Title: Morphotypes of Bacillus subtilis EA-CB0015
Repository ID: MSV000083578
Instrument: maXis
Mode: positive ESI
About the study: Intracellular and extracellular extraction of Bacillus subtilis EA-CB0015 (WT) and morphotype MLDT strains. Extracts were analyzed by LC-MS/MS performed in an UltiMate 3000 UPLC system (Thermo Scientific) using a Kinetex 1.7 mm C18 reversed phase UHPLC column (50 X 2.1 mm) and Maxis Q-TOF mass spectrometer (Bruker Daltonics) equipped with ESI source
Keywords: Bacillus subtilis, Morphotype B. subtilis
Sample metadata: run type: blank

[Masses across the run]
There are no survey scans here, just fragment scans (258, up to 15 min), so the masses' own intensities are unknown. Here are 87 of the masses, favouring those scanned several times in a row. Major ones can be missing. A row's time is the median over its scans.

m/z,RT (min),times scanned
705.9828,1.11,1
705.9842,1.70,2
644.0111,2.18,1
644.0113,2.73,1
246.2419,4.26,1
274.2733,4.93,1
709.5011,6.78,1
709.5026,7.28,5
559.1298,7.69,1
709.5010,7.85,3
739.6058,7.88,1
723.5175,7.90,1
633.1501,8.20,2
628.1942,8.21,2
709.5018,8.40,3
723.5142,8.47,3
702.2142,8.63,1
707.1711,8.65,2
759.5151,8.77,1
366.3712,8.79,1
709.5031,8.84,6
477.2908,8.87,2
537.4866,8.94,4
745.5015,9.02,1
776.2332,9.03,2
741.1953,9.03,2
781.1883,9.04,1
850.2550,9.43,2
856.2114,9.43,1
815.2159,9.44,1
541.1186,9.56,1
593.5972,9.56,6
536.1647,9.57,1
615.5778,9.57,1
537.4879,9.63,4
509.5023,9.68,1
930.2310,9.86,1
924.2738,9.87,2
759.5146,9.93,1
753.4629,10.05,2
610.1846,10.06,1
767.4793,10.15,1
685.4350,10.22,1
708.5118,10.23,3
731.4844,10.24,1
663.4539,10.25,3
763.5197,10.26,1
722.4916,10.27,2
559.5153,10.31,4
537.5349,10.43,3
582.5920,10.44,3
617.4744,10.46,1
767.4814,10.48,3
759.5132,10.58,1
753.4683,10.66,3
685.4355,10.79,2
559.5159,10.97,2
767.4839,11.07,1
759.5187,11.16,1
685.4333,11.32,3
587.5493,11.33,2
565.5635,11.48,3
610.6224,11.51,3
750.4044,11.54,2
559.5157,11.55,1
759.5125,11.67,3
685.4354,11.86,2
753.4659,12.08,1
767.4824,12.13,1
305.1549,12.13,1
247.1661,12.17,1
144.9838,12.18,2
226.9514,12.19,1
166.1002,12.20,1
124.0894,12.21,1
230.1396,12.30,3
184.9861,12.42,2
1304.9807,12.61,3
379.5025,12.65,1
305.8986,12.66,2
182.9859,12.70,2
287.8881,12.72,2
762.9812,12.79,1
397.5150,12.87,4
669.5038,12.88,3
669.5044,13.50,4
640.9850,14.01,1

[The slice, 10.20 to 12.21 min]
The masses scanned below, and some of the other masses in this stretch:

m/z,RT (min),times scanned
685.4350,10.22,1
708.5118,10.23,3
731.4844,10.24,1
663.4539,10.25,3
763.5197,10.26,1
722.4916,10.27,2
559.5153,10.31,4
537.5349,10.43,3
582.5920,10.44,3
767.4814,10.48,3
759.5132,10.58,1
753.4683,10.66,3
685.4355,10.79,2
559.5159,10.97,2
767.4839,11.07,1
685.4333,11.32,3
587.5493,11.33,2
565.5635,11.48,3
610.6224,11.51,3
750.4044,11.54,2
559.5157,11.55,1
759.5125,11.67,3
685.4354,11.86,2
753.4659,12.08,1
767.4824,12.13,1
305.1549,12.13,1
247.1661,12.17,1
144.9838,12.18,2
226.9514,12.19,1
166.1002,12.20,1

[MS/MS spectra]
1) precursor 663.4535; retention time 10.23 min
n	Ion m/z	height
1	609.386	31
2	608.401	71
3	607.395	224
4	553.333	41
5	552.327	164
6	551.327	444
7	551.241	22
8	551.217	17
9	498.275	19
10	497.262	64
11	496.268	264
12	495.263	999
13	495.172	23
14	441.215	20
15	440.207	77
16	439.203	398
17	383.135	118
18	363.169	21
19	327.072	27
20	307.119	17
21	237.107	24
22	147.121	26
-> Ion formula C42H64O4P+; adduct and structure open. This scan alone may not settle the call.

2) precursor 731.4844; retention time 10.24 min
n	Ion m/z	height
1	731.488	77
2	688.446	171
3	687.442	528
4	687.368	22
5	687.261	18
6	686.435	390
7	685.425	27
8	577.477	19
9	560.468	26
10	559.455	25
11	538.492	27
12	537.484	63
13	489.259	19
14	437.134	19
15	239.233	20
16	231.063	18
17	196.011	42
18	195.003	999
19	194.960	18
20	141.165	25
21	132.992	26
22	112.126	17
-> Ion formula C37H73NaO10P+; adduct and structure open. This scan alone may not settle the call. Much of the strong signal is not assigned to this ion.

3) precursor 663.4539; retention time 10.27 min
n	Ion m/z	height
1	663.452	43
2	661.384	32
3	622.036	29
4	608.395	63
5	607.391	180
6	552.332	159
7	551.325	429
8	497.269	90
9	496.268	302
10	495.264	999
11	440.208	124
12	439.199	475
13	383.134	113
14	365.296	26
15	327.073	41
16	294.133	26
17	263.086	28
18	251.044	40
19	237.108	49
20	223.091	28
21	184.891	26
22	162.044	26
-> Ion formula C42H64O4P+; adduct and structure open. This scan alone may not settle the call.

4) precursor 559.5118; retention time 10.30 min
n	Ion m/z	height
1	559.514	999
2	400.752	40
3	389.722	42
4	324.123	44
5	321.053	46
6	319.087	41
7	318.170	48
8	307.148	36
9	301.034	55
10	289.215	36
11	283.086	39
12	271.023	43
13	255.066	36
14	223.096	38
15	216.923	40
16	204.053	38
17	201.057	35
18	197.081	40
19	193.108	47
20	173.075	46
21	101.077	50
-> Ion formula probably C34H68N2NaO2+. This ion alone may not settle the call.

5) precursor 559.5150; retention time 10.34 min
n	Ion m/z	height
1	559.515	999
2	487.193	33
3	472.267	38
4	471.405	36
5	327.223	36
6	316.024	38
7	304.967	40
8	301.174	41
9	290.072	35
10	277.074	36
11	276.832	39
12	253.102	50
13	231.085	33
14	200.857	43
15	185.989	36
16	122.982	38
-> Ion formula probably C34H68N2NaO2+. This ion alone may not settle the call.

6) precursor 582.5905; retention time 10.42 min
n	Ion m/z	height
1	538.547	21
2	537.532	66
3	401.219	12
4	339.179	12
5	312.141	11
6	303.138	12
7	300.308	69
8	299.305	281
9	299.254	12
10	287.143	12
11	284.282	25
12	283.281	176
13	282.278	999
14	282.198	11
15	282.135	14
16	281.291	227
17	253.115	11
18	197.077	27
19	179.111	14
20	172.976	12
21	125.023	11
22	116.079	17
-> [M+NH4]+ of C36H72N2O2; probably N-[2-(hexadecanoylamino)ethyl]octadecanamide, CCCCCCCCCCCCCCCCCC(=O)NCCNC(=O)CCCCCCCCCCCCCCC or a near isomer.
Peak formulas, by exact mass: 282.278: C18H36NO+ | 299.305: C18H39N2O+

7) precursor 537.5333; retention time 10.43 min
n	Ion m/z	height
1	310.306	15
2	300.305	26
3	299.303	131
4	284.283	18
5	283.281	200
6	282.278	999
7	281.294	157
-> [M+H]+ of C34H68N2O2; a weak lead is N-[2-(hexadecanoylamino)ethyl]hexadecanamide, CCCCCCCCCCCCCCCC(=O)NCCNC(=O)CCCCCCCCCCCCCCC or something close to it.
Peak formulas, by exact mass: 281.294: C18H37N2+ | 282.278: C18H36NO+

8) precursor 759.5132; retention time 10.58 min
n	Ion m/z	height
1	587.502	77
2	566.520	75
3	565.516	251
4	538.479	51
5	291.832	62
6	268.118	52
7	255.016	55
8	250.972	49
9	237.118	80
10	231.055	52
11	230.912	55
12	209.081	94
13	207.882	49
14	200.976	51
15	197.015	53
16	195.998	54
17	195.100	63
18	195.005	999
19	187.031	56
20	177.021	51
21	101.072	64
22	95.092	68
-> Ion C39H77NaO10P+, likely [M+Na]+ of C39H77O10P; structure open.
Peak formulas, by exact mass: 195.100: C9H16NaO3+ | 209.081: C11H13O4+

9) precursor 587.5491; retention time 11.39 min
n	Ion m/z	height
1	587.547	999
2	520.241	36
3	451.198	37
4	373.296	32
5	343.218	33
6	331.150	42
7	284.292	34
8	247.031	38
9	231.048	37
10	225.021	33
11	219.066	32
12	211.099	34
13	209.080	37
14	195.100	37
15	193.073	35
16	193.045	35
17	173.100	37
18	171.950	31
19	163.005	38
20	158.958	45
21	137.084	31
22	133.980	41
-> Ion formula C36H72N2NaO2+; adduct and structure open. This ion alone may not settle the call.

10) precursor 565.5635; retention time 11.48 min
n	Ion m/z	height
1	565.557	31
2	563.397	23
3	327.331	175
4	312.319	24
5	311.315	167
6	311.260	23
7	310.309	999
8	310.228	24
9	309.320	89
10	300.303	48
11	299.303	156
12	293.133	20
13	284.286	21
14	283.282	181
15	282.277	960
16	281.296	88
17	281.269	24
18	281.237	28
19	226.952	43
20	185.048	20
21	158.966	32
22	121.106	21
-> [M+H]+ of C36H72N2O2; probably N-[2-(hexadecanoylamino)ethyl]octadecanamide, CCCCCCCCCCCCCCCCCC(=O)NCCNC(=O)CCCCCCCCCCCCCCC or a near isomer. This scan alone may not settle the call.
Peak formulas, by exact mass: 281.296: C18H37N2+ | 282.277: C18H36NO+ | 310.309: C20H40NO+

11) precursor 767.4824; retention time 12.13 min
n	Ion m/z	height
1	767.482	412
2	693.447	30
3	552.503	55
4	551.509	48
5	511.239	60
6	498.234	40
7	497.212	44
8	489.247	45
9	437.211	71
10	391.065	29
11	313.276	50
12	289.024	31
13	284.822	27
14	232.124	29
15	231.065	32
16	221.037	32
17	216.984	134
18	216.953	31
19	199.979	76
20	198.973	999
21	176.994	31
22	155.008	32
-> Ion formula probably C40H73NaO10P+. This scan alone may not settle the call.

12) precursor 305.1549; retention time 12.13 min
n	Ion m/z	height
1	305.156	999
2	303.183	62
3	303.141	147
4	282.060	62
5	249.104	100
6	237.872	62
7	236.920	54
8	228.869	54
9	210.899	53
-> Ion formula probably C16H22ClN4+.

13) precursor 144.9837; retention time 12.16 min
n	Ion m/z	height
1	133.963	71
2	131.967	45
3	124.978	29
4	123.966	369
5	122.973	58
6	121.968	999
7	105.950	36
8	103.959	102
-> Ion formula probably C5H2N2NaS+. The call may need more than this one scan. Much of the strong signal is not assigned to this ion.

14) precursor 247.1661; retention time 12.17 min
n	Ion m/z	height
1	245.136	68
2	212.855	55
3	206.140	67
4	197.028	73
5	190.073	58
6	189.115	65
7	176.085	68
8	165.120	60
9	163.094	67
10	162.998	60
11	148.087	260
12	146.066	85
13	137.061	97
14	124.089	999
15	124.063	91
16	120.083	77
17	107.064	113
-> Ion formula probably C12H19N6+. This scan alone may not settle the call.
Peak formulas, by exact mass: 124.089: C6H10N3+ loss of C6H9N3 | 148.087: C8H10N3+ loss of C4H9N3 | 189.115: C10H13N4+ loss of C2H6N2 | 206.140: C10H16N5+ loss of C2H3N

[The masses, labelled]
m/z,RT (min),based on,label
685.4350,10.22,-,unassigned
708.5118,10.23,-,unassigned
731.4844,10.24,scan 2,probably C37H73NaO10P+ (the spectrum may be mixed)
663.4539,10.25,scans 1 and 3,probably C42H64O4P+
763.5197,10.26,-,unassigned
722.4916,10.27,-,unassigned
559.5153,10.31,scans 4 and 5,tentatively C34H68N2NaO2+
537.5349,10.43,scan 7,"tentatively N-[2-(hexadecanoylamino)ethyl]hexadecanamide or an isomer, C34H68N2O2 [M+H]+, usually a lab contaminant"
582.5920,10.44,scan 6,"likely N-[2-(hexadecanoylamino)ethyl]octadecanamide or an isomer, C36H72N2O2 [M+NH4]+, usually a lab contaminant"
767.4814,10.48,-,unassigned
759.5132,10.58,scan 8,probably C39H77O10P [M+Na]+
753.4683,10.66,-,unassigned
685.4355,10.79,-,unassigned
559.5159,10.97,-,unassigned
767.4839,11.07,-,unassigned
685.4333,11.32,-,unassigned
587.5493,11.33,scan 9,probably C36H72N2NaO2+
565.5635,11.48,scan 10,"likely N-[2-(hexadecanoylamino)ethyl]octadecanamide or an isomer, C36H72N2O2 [M+H]+, usually a lab contaminant"
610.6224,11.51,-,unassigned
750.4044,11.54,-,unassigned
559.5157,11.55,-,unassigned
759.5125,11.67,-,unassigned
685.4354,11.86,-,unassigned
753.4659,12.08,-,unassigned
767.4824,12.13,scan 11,tentatively C40H73NaO10P+
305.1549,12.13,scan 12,tentatively C16H22ClN4+
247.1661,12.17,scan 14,tentatively C12H19N6+
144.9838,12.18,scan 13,tentatively C5H2N2NaS+ (the spectrum may be mixed)
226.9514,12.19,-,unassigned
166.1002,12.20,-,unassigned